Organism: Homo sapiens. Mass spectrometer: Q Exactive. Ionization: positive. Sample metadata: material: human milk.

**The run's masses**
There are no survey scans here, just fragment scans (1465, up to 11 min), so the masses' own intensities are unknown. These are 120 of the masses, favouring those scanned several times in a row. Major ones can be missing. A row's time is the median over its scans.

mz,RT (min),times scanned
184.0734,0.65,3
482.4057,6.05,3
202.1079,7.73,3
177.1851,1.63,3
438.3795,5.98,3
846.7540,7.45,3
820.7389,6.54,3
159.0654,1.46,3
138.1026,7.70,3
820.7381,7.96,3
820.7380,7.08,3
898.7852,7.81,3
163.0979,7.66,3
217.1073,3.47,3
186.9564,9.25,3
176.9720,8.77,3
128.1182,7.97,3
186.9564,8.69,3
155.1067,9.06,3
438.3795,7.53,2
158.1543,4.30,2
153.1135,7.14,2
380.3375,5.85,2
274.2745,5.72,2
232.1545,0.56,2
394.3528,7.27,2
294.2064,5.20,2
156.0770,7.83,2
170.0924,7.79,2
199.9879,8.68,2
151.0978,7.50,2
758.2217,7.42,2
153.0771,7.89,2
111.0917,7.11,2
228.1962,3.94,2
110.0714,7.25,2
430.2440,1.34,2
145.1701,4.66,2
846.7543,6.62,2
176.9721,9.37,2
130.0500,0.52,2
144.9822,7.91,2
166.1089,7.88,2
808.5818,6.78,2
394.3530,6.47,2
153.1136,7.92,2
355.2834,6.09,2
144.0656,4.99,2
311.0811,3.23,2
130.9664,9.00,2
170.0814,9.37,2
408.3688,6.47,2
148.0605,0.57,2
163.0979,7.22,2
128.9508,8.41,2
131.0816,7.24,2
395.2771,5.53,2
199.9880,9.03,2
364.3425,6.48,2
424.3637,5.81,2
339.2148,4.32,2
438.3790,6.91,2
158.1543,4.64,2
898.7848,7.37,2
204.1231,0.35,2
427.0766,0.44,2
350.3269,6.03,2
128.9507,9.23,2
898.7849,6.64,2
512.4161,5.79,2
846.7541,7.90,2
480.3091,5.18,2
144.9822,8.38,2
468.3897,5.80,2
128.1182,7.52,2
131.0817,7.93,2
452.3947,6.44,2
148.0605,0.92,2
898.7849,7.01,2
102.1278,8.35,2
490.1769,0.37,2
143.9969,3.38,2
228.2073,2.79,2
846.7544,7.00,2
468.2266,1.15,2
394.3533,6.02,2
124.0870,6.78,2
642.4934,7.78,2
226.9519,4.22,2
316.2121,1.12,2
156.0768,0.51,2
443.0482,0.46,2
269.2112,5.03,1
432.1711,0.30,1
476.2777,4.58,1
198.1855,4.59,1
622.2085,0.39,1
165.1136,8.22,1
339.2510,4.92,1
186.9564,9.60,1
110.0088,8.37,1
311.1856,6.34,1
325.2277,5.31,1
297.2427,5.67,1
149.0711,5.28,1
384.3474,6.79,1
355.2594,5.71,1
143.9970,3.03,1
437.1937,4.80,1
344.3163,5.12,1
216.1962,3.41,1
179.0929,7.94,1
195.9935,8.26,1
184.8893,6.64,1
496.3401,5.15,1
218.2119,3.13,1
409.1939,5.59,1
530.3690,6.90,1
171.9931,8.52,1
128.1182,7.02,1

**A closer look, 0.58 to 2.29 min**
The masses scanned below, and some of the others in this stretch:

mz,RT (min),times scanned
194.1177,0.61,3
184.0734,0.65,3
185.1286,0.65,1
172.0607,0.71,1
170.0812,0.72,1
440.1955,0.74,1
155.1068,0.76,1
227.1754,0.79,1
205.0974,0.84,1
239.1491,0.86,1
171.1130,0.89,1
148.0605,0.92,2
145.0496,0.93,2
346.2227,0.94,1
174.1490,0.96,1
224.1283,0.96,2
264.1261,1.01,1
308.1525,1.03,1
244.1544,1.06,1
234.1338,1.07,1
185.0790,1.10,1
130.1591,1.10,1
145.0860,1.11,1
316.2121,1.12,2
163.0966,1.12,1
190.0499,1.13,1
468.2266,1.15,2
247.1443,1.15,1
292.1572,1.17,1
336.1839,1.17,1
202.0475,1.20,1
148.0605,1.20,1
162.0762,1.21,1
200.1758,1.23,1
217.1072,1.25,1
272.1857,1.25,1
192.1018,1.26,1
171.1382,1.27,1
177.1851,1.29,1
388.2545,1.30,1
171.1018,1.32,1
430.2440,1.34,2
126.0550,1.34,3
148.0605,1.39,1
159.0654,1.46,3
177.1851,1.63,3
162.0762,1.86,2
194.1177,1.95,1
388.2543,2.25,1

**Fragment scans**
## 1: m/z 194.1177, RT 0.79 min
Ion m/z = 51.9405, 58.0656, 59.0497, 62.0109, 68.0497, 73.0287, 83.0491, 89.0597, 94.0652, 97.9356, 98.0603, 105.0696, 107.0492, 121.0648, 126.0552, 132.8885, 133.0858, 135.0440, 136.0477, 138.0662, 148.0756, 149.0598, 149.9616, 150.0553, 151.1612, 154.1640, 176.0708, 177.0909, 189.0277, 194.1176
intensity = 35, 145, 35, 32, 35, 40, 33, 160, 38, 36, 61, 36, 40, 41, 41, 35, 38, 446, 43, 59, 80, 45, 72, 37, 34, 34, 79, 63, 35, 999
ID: Composition C11H16NO2+; not identified further.
Peaks: 194.1176 precursor; 177.0909 C11H13O2+ (NH3 lost); 150.0553 C8H8NO2+ (C3H8 lost); 149.0598 C9H9O2+ (C2H7N lost); 148.0756 C9H10NO+ (C2H6O lost); 135.0440 C8H7O2+ (C3H9N lost); 126.0552 C6H8NO2+ (C5H8 lost); 121.0648 C8H9O+ (C3H7NO lost); 107.0492 C7H7O+ (C4H9NO lost); 105.0696 C8H9+ (C3H7NO2 lost); 98.0603 C5H8NO+ (C6H8O lost); 94.0652 C6H8N+ (C5H8O2 lost); 83.0491 C5H7O+ (C6H9NO lost); 73.0287 C3H5O2+ (C8H11N lost); 68.0497 C4H6N+ (C7H10O2 lost); 59.0497 C3H7O+ (C8H9NO lost); 58.0656 C3H8N+ (C8H8O2 lost)
Chance of each structure: (3-carboxyphenyl)methyl-trimethylazanium, C[N+](C)(C)Cc1cccc(C(=O)O)c1 as [M]+, p=0.21; (4-carboxyphenyl)methyl-trimethylazanium, C[N+](C)(C)Cc1ccc(C(=O)O)cc1 as [M]+, p=0.15; 1,3-Benzodioxolylbutanamine, CCC(N)Cc1ccc2c(c1)OCO2 as [M+H]+, p=0.08; C[N+](C)(C)Cc1ccc2c(c1)OCO2 as [M]+ (in silico), p=0.03; something else, p=0.53

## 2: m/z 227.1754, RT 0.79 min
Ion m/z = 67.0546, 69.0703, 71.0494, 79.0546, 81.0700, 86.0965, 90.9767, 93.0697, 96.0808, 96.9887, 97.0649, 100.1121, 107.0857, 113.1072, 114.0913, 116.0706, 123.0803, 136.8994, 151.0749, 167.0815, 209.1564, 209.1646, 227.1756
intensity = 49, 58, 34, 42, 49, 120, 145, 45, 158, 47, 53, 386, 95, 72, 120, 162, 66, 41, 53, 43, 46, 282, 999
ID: Ion formula probably C12H23N2O2+.
Peaks: 227.1756 precursor; 209.1646 C12H21N2O+ (H2O lost); 123.0803 C8H11O+ (C4H12N2O lost); 116.0706 C5H10NO2+ (C7H13N lost); 114.0913 C6H12NO+ (C6H11NO lost); 113.1072 C6H13N2+ (C6H10O2 lost); 107.0857 C8H11+ (C4H12N2O2 lost); 100.1121 C6H14N+ (C6H9NO2 lost); 97.0649 C6H9O+ (C6H14N2O lost); 96.0808 C6H10N+ (C6H13NO2 lost); 93.0697 C7H9+ (C5H14N2O2 lost); 86.0965 C5H12N+ (C7H11NO2 lost); 81.0700 C6H9+ (C6H14N2O2 lost); 79.0546 C6H7+ (C6H16N2O2 lost); 71.0494 C4H7O+ (C8H16N2O lost); 69.0703 C5H9+ (C7H14N2O2 lost); 67.0546 C5H7+ (C7H16N2O2 lost)

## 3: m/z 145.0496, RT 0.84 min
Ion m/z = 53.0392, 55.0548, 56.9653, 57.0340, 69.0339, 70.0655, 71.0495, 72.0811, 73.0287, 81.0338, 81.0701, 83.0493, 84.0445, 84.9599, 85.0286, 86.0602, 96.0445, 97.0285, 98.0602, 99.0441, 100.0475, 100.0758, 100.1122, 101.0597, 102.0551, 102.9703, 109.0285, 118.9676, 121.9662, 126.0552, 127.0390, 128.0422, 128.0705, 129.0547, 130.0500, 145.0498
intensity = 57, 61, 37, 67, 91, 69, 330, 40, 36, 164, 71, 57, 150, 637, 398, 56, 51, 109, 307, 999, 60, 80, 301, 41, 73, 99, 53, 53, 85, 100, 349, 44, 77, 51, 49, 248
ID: Composition C6H9O4+; not identified further.
Peaks: 145.0498 precursor; 127.0390 C6H7O3+ (H2O lost); 109.0285 C6H5O2+ (2 H2O lost); 101.0597 C5H9O2+ (CO2 lost); 99.0441 C5H7O2+ (CH2O2 lost); 97.0285 C5H5O2+ (CH4O2 lost); 85.0286 C4H5O2+ (C2H4O2 lost); 83.0493 C5H7O+ (CH2O3 lost); 81.0338 C5H5O+ (CH2O2 + H2O lost); 71.0495 C4H7O+ (C2H2O3 lost); 69.0339 C4H5O+ (C2H4O3 lost); 57.0340 C3H5O+ (C3H4O3 lost); 55.0548 C4H7+ (C2H2O4 lost); 53.0392 C4H5+ (C2H4O4 lost)

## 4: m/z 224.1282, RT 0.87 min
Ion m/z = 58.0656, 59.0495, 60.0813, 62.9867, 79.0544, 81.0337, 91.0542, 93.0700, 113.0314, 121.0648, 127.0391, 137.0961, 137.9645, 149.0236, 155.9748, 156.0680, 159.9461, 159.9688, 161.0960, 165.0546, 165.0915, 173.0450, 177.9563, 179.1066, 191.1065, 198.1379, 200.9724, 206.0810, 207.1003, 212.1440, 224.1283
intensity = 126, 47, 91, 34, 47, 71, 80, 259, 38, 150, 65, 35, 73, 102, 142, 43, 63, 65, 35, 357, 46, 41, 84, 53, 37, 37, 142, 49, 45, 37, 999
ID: Composition C12H18NO3+; not identified further.
Peaks: 224.1283 precursor; 179.1066 C11H15O2+ (CH3NO lost); 165.0915 C10H13O2+ (C2H5NO lost); 165.0546 C9H9O3+ (C3H9N lost); 161.0960 C11H13O+ (CH5NO2 lost); 137.0961 C9H13O+ (C3H5NO2 lost); 127.0391 C6H7O3+ (C6H11N lost); 121.0648 C8H9O+ (C4H9NO2 lost); 93.0700 C7H9+ (C5H9NO3 lost); 91.0542 C7H7+ (C5H11NO3 lost); 81.0337 C5H5O+ (C7H13NO2 lost); 79.0544 C6H7+ (C6H11NO3 lost); 60.0813 C3H10N+ (C9H8O3 lost); 59.0495 C3H7O+ (C9H11NO2 lost); 58.0656 C3H8N+ (C9H10O3 lost)

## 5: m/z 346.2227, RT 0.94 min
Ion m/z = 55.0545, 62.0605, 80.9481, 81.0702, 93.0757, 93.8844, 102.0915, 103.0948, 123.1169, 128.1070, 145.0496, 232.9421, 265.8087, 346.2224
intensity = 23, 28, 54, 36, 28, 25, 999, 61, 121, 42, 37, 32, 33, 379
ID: C17H32NO6+; most likely C17H31NO6 as [M+H]+. No structure assigned.
Peaks: 346.2224 precursor; 128.1070 C7H14NO+; 123.1169 C9H15+; 102.0915 C5H12NO+
Chance of each structure for C17H31NO6 [M+H]+: CC1(C)CC(OC(=O)CCC(=O)OCCO)CC(C)(C)N1CCO (in silico), p=0.16; CC1(C)CC(OCCOC(=O)CCC(=O)O)CC(C)(C)N1CCO (in silico), p=0.05; something else, p=0.79

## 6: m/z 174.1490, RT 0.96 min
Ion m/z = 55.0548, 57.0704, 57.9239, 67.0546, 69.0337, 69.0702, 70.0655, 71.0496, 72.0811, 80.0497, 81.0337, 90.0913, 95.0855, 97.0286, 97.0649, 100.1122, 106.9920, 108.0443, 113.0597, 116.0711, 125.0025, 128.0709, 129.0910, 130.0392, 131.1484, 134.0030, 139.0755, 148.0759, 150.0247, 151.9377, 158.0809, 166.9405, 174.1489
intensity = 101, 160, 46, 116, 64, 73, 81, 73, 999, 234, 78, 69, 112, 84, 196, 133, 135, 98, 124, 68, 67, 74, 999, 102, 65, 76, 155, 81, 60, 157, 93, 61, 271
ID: C9H20NO2+; most likely C9H19NO2 as [M+H]+. No structure assigned.
Peaks: 174.1489 precursor; 129.0910 C7H13O2+ (C2H7N lost); 116.0711 C5H10NO2+ (C4H10 lost); 100.1122 C6H14N+ (C3H6O2 lost); 97.0649 C6H9O+; 95.0855 C7H11+; 90.0913 C4H12NO+ (C5H8O lost); 81.0337 C5H5O+; 80.0497 C5H6N+; 72.0811 C4H10N+ (C5H10O2 lost); 71.0496 C4H7O+ (C5H13NO lost); 70.0655 C4H8N+ (C5H12O2 lost); 69.0702 C5H9+ (C4H11NO2 lost); 69.0337 C4H5O+; 67.0546 C5H7+; 57.0704 C4H9+ (C5H11NO2 lost); 55.0548 C4H7+ (C5H13NO2 lost)

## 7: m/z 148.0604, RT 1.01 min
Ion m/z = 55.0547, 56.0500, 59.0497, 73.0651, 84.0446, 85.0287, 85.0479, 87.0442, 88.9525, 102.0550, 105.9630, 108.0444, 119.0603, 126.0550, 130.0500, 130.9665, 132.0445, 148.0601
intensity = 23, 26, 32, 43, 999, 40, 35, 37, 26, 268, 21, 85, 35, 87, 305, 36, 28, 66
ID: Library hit: glutamic acid; C5H9NO4; [M+H]+; NC(CCC(=O)O)C(=O)O.
Peaks: 148.0601 precursor; 130.0500 C5H8NO3+ (H2O lost); 102.0550 C4H8NO2+ (CH2O2 lost); 85.0287 C4H5O2+ (CH5NO2 lost); 84.0446 C4H6NO+ (CH2O2 + H2O lost); 56.0500 C3H6N+ (C2H4O4 lost)

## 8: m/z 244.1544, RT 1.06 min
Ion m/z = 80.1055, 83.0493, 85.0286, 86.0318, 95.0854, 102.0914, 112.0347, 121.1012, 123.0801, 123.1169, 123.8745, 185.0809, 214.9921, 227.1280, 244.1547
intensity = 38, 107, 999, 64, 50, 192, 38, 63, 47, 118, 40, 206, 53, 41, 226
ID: Composition C12H22NO4+; not identified further.
Peaks: 244.1547 precursor; 227.1280 C12H19O4+ (NH3 lost); 185.0809 C9H13O4+ (C3H9N lost); 123.1169 C9H15+ (C3H7NO4 lost); 123.0801 C8H11O+ (C4H11NO3 lost); 121.1012 C9H13+ (C3H9NO4 lost); 102.0914 C5H12NO+ (C7H10O3 lost); 95.0854 C7H11+ (C5H11NO4 lost); 85.0286 C4H5O2+ (C8H17NO2 lost); 83.0493 C5H7O+ (C7H15NO3 lost)

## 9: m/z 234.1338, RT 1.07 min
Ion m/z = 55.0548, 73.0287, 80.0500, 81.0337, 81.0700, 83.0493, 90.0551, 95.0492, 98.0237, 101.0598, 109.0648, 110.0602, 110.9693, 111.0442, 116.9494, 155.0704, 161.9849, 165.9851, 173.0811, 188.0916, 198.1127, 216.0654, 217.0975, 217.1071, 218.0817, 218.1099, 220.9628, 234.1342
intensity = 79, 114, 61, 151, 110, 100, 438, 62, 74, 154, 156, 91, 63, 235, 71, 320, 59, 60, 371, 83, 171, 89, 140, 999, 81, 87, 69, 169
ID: Composition C10H20NO5+; not identified further.
Peaks: 234.1342 precursor; 217.1071 C10H17O5+ (NH3 lost); 198.1127 C10H16NO3+ (2 H2O lost); 188.0916 C8H14NO4+ (C2H6O lost); 173.0811 C8H13O4+ (C2H7NO lost); 155.0704 C8H11O3+; 111.0442 C6H7O2+; 110.0602 C6H8NO+; 109.0648 C7H9O+; 101.0598 C5H9O2+ (C5H11NO3 lost); 98.0237 C4H4NO2+; 95.0492 C6H7O+; 90.0551 C3H8NO2+ (C7H12O3 lost); 83.0493 C5H7O+ (C5H13NO4 lost); 81.0700 C6H9+ (C4H11NO5 lost); 81.0337 C5H5O+; 80.0500 C5H6N+; 73.0287 C3H5O2+ (C7H15NO3 lost); 55.0548 C4H7+ (C6H13NO5 lost)

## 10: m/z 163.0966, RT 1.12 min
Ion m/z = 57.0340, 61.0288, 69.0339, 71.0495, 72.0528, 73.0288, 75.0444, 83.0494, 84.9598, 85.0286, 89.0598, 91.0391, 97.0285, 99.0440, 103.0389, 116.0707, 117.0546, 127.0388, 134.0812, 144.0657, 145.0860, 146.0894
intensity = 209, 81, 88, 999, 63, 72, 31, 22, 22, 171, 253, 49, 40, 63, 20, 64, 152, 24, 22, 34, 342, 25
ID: Composition C7H15O4+; not identified further.
Peaks: 145.0860 C7H13O3+ (H2O lost); 117.0546 C5H9O3+ (C2H6O lost); 99.0440 C5H7O2+; 97.0285 C5H5O2+; 91.0391 C3H7O3+ (C4H8O lost); 89.0598 C4H9O2+ (C3H6O2 lost); 85.0286 C4H5O2+; 73.0288 C3H5O2+ (C4H10O2 lost); 71.0495 C4H7O+ (C3H8O3 lost); 69.0339 C4H5O+; 61.0288 C2H5O2+ (C5H10O2 lost); 57.0340 C3H5O+ (C4H10O3 lost)

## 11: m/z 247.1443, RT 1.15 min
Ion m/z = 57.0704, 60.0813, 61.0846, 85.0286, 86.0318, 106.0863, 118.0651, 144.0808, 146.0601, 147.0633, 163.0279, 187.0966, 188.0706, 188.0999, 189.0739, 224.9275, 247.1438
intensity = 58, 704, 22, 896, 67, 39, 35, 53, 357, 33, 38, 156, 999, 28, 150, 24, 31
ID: Level 3: C14H18N2O2 | [M+H]+ | Hypaphorine or isomer | C[N+](C)(C)C(Cc1c[nH]c2ccccc12)C(=O)[O-].
Peaks: 247.1438 precursor; 188.0706 C11H10NO2+ (C3H9N lost); 146.0601 C9H8NO+ (C5H11NO lost); 144.0808 C10H10N+ (C4H9NO2 lost); 118.0651 C8H8N+ (C6H11NO2 lost); 60.0813 C3H10N+ (C11H9NO2 lost)

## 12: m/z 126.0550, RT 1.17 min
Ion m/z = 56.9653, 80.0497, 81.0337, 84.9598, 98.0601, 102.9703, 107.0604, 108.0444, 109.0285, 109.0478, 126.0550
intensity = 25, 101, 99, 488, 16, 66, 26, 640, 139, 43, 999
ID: C6H8NO2+; most likely C6H7NO2 as [M+H]+. No structure assigned.
Peaks: 126.0550 precursor; 109.0285 C6H5O2+ (NH3 lost); 108.0444 C6H6NO+ (H2O lost); 81.0337 C5H5O+ (CH3NO lost); 80.0497 C5H6N+ (CH2O2 lost)
Chance of each structure for C6H7NO2 [M+H]+: 4-aminobenzene-1,3-diol, Nc1ccc(O)cc1O, p=0.11; 4-Aminocatechol, Nc1ccc(O)c(O)c1, p=0.11; 3-aminobenzene-1,2-diol, Nc1cccc(O)c1O, p=0.07; 2-aminobenzene-1,3-diol, Nc1c(O)cccc1O, p=0.05; aminohydroquinone, Nc1cc(O)ccc1O, p=0.04; something else, p=0.62

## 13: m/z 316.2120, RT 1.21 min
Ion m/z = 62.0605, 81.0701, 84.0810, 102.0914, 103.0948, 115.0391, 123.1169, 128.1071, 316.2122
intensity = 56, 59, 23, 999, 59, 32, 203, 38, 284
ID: C16H30NO5+; most likely C16H29NO5 as [M+H]+. No structure assigned. Class: Fatty Acyls.
Peaks: 316.2122 precursor; 123.1169 C9H15+ (C7H15NO5 lost); 102.0914 C5H12NO+; 81.0701 C6H9+; 62.0605 C2H8NO+
Chance of each structure for C16H29NO5 [M+H]+: COC(=O)CCC(=O)OCCN1C(C)(C)CC(O)CC1(C)C, p=0.11; CC1(C)CC(OC(=O)CCCC(=O)O)CC(C)(C)N1CCO (in silico), p=0.03; COC(=O)CCC(=O)OC1CC(C)(C)N(CCO)C(C)(C)C1 (in silico), p=0.03; something else, p=0.83

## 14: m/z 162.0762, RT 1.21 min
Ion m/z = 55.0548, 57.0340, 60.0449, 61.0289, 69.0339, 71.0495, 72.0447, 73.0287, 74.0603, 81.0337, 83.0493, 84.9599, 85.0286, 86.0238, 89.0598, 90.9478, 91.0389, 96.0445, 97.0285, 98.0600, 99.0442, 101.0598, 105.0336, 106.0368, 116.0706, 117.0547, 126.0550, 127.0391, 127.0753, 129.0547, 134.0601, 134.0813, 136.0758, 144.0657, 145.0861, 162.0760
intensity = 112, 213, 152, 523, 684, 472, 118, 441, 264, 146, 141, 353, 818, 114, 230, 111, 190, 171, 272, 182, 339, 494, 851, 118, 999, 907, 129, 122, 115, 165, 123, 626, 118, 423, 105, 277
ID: Composition C6H12NO4+; not identified further.
Peaks: 162.0760 precursor; 144.0657 C6H10NO3+ (H2O lost); 134.0813 C5H12NO3+ (CO lost); 127.0391 C6H7O3+ (H2O + NH3 lost); 126.0550 C6H8NO2+ (2 H2O lost); 117.0547 C5H9O3+ (CH3NO lost); 116.0706 C5H10NO2+ (CH2O2 lost); 101.0598 C5H9O2+ (CH3NO2 lost); 99.0442 C5H7O2+ (CH5NO2 lost); 98.0600 C5H8NO+ (CH2O2 + H2O lost); 97.0285 C5H5O2+; 96.0445 C5H6NO+; 91.0389 C3H7O3+ (C3H5NO lost); 89.0598 C4H9O2+ (C2H3NO2 lost); 86.0238 C3H4NO2+ (C3H8O2 lost); 85.0286 C4H5O2+ (C2H7NO2 lost); 83.0493 C5H7O+ (CH5NO3 lost); 81.0337 C5H5O+; 74.0603 C3H8NO+ (C3H4O3 lost); 73.0287 C3H5O2+ (C3H7NO2 lost); 72.0447 C3H6NO+ (C3H6O3 lost); 71.0495 C4H7O+ (C2H5NO3 lost); 69.0339 C4H5O+ (C2H7NO3 lost); 61.0289 C2H5O2+ (C4H7NO2 lost); 60.0449 C2H6NO+ (C4H6O3 lost); 57.0340 C3H5O+ (C3H7NO3 lost); 55.0548 C4H7+ (C2H5NO4 lost)

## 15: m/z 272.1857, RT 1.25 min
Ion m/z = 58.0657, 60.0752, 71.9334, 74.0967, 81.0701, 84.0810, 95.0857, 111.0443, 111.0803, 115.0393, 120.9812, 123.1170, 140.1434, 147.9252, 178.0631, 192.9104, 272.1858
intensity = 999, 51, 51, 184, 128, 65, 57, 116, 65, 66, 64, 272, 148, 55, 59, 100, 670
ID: C14H26NO4+; most likely C14H25NO4 as [M+H]+. No structure assigned.
Peaks: 272.1858 precursor; 140.1434 C9H18N+ (C5H8O4 lost); 123.1170 C9H15+ (C5H11NO4 lost); 115.0393 C5H7O3+ (C9H19NO lost); 111.0803 C7H11O+ (C7H15NO3 lost); 111.0443 C6H7O2+ (C8H19NO2 lost); 95.0857 C7H11+ (C7H15NO4 lost); 84.0810 C5H10N+ (C9H16O4 lost); 81.0701 C6H9+ (C8H17NO4 lost); 74.0967 C4H12N+ (C10H14O4 lost); 58.0657 C3H8N+
Chance of each structure for C14H25NO4 [M+H]+: COC(=O)CCC(=O)OC1CC(C)(C)NC(C)(C)C1, p=0.25; CC1(C)CC(OC(=O)CCCC(=O)O)CC(C)(C)N1, p=0.23; CC(CC(=O)OC1CC(C)(C)NC(C)(C)C1)C(=O)O, p=0.04; something else, p=0.48

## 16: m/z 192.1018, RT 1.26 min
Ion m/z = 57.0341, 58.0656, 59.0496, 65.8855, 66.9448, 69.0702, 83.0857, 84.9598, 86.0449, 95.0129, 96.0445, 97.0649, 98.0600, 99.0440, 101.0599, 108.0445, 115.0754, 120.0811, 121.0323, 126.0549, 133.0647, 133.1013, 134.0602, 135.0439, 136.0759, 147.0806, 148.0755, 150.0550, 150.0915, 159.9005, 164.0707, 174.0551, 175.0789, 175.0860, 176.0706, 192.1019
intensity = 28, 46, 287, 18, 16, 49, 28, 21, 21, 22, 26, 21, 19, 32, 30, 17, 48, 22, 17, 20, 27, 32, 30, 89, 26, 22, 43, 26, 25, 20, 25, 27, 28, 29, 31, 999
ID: Composition C11H14NO2+; not identified further.
Peaks: 192.1019 precursor; 176.0706 C10H10NO2+ (CH4 lost); 164.0707 C9H10NO2+ (C2H4 lost); 150.0915 C9H12NO+ (C2H2O lost); 150.0550 C8H8NO2+ (C3H6 lost); 148.0755 C9H10NO+ (C2H4O lost); 147.0806 C10H11O+ (CH3NO lost); 136.0759 C8H10NO+ (C3H4O lost); 135.0439 C8H7O2+ (C3H7N lost); 134.0602 C8H8NO+ (C3H6O lost); 133.1013 C10H13+ (CHNO2 lost); 133.0647 C9H9O+ (C2H5NO lost); 126.0549 C6H8NO2+ (C5H6 lost); 120.0811 C8H10N+ (C3H4O2 lost); 115.0754 C6H11O2+ (C5H3N lost); 108.0445 C6H6NO+ (C5H8O lost); 101.0599 C5H9O2+ (C6H5N lost); 99.0440 C5H7O2+ (C6H7N lost); 98.0600 C5H8NO+ (C6H6O lost); 97.0649 C6H9O+ (C5H5NO lost); 96.0445 C5H6NO+ (C6H8O lost); 95.0129 C5H3O2+ (C6H11N lost); 83.0857 C6H11+ (C5H3NO2 lost); 69.0702 C5H9+ (C6H5NO2 lost); 59.0496 C3H7O+ (C8H7NO lost); 58.0656 C3H8N+ (C8H6O2 lost); 57.0341 C3H5O+ (C8H9NO lost)

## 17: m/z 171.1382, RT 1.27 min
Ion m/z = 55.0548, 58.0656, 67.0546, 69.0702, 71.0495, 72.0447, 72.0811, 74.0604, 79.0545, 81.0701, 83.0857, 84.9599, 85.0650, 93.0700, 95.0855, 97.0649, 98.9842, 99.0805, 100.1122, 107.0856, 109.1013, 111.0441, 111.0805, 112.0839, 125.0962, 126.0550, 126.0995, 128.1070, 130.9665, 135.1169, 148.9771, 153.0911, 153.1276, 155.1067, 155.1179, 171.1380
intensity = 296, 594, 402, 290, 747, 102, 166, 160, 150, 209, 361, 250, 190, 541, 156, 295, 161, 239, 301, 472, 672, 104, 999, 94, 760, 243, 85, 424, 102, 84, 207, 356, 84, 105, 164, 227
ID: C10H19O2+; most likely C10H18O2 as [M+H]+. No structure assigned.
Peaks: 171.1380 precursor; 155.1067 C9H15O2+ (CH4 lost); 153.1276 C10H17O+ (H2O lost); 135.1169 C10H15+ (2 H2O lost); 125.0962 C8H13O+ (C2H6O lost); 111.0805 C7H11O+ (C3H8O lost); 109.1013 C8H13+ (C2H6O2 lost); 107.0856 C8H11+; 99.0805 C6H11O+ (C4H8O lost); 97.0649 C6H9O+ (C4H10O lost); 95.0855 C7H11+ (C3H8O2 lost); 93.0700 C7H9+; 85.0650 C5H9O+ (C5H10O lost); 83.0857 C6H11+ (C4H8O2 lost); 81.0701 C6H9+ (C4H10O2 lost); 79.0545 C6H7+; 71.0495 C4H7O+ (C6H12O lost); 69.0702 C5H9+ (C5H10O2 lost); 67.0546 C5H7+ (C5H12O2 lost); 55.0548 C4H7+ (C6H12O2 lost)

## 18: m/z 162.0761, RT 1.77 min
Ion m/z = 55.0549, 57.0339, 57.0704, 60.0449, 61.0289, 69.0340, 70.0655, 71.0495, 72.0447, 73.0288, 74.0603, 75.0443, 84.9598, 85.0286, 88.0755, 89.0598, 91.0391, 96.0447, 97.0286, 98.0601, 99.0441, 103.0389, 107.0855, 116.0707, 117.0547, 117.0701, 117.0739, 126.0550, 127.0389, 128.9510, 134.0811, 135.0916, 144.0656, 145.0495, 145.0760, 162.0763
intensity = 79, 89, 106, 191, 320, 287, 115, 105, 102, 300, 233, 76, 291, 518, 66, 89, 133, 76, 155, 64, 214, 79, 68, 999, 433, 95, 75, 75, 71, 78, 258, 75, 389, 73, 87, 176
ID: Composition C6H12NO4+; not identified further.
Peaks: 162.0763 precursor; 145.0495 C6H9O4+ (NH3 lost); 144.0656 C6H10NO3+ (H2O lost); 134.0811 C5H12NO3+ (CO lost); 127.0389 C6H7O3+ (H2O + NH3 lost); 126.0550 C6H8NO2+ (2 H2O lost); 117.0547 C5H9O3+ (CH3NO lost); 116.0707 C5H10NO2+ (CH2O2 lost); 103.0389 C4H7O3+ (C2H5NO lost); 99.0441 C5H7O2+ (CH5NO2 lost); 98.0601 C5H8NO+ (CH2O2 + H2O lost); 97.0286 C5H5O2+; 96.0447 C5H6NO+; 91.0391 C3H7O3+ (C3H5NO lost); 89.0598 C4H9O2+ (C2H3NO2 lost); 88.0755 C4H10NO+ (C2H2O3 lost); 85.0286 C4H5O2+ (C2H7NO2 lost); 75.0443 C3H7O2+ (C3H5NO2 lost); 74.0603 C3H8NO+ (C3H4O3 lost); 73.0288 C3H5O2+ (C3H7NO2 lost); 72.0447 C3H6NO+ (C3H6O3 lost); 71.0495 C4H7O+ (C2H5NO3 lost); 70.0655 C4H8N+ (C2H4O4 lost); 69.0340 C4H5O+ (C2H7NO3 lost); 61.0289 C2H5O2+ (C4H7NO2 lost); 60.0449 C2H6NO+ (C4H6O3 lost); 57.0704 C4H9+ (C2H3NO4 lost); 57.0339 C3H5O+ (C3H7NO3 lost); 55.0549 C4H7+ (C2H5NO4 lost)

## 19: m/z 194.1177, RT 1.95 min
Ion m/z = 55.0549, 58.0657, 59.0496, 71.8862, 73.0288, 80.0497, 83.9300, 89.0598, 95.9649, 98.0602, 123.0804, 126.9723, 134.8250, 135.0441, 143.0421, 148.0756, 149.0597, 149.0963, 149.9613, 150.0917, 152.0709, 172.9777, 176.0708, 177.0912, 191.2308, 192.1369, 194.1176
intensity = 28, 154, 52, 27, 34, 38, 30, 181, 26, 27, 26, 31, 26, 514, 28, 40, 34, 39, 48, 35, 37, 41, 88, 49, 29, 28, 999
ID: Composition C11H16NO2+; not identified further.
Peaks: 194.1176 precursor; 177.0912 C11H13O2+ (NH3 lost); 152.0709 C8H10NO2+ (C3H6 lost); 150.0917 C9H12NO+ (C2H4O lost); 149.0963 C10H13O+ (CH3NO lost); 149.0597 C9H9O2+ (C2H7N lost); 148.0756 C9H10NO+ (C2H6O lost); 135.0441 C8H7O2+ (C3H9N lost); 123.0804 C8H11O+ (C3H5NO lost); 98.0602 C5H8NO+ (C6H8O lost); 80.0497 C5H6N+ (C6H10O2 lost); 73.0288 C3H5O2+ (C8H11N lost); 59.0496 C3H7O+ (C8H9NO lost); 58.0657 C3H8N+ (C8H8O2 lost); 55.0549 C4H7+ (C7H9NO2 lost)
Chance of each structure: (3-carboxyphenyl)methyl-trimethylazanium, C[N+](C)(C)Cc1cccc(C(=O)O)c1 as [M]+, p=0.21; (4-carboxyphenyl)methyl-trimethylazanium, C[N+](C)(C)Cc1ccc(C(=O)O)cc1 as [M]+, p=0.15; 1,3-Benzodioxolylbutanamine, CCC(N)Cc1ccc2c(c1)OCO2 as [M+H]+, p=0.08; C[N+](C)(C)Cc1ccc2c(c1)OCO2 as [M]+ (in silico), p=0.03; something else, p=0.53

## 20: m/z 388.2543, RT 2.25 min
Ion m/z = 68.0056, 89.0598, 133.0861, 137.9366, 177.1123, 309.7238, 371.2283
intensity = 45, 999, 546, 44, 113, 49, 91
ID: Octaethylene glycol, OCCOCCOCCOCCOCCOCCOCCOCCO or a close isomer (C16H34O9, [M+NH4]+).
Peaks: 371.2283 C16H35O9+ (NH3 lost); 177.1123 C8H17O4+; 133.0861 C6H13O3+; 89.0598 C4H9O2+
Chance of each structure for C16H34O9 [M+NH4]+: Octaethylene glycol, OCCOCCOCCOCCOCCOCCOCCOCCO, p=0.49; something else, p=0.51

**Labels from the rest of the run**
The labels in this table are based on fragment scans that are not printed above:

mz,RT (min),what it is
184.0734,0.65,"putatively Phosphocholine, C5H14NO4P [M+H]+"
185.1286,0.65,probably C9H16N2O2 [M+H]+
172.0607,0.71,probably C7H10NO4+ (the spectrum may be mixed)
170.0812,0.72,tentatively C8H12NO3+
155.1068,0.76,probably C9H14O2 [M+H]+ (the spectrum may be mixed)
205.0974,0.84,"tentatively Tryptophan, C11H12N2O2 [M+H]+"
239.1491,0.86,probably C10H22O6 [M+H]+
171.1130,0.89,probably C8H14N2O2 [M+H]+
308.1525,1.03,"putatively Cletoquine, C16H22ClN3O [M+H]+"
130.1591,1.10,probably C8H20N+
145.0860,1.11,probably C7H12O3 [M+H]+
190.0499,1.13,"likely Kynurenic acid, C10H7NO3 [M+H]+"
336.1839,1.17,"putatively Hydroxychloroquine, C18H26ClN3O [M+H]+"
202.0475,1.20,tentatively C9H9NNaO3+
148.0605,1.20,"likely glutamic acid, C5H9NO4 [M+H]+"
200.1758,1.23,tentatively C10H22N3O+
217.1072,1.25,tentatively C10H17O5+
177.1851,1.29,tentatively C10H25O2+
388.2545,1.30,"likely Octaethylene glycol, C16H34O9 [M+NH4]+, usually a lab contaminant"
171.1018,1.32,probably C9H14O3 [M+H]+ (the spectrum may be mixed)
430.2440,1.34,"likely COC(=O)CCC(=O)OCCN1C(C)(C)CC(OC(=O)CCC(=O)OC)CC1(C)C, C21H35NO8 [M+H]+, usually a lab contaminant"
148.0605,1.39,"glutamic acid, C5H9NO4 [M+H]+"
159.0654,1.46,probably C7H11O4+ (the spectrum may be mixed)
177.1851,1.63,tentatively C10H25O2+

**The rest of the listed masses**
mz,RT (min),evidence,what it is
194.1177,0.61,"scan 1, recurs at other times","C11H16NO2+ (perhaps background, or a peak's tail)"
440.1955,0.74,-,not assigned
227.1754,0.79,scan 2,tentatively C12H23N2O2+
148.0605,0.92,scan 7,"putatively glutamic acid, C5H9NO4 [M+H]+"
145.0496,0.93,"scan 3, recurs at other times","C6H9O4+ (perhaps background, or a peak's tail)"
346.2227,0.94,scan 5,probably C17H31NO6 [M+H]+
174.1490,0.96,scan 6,probably C9H19NO2 [M+H]+
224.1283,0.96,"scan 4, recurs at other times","C12H18NO3+ (perhaps background, or a peak's tail)"
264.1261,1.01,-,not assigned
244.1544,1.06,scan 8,C12H22NO4+
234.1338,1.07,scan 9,C10H20NO5+
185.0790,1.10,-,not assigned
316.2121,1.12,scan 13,probably C16H29NO5 [M+H]+
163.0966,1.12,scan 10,C7H15O4+
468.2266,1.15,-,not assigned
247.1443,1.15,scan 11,"tentatively Hypaphorine or an isomer, C14H18N2O2 [M+H]+"
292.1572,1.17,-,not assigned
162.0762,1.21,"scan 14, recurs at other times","C6H12NO4+ (perhaps background, or a peak's tail)"
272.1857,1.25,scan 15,probably C14H25NO4 [M+H]+
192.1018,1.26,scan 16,C11H14NO2+
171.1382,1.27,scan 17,probably C10H18O2 [M+H]+
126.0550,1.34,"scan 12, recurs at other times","probably C6H7NO2 [M+H]+ (perhaps background, or a peak's tail)"
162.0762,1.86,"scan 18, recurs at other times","C6H12NO4+ (perhaps background, or a peak's tail)"
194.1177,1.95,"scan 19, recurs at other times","C11H16NO2+ (perhaps background, or a peak's tail)"
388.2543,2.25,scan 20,"Octaethylene glycol or an isomer, C16H34O9 [M+NH4]+, usually a lab contaminant"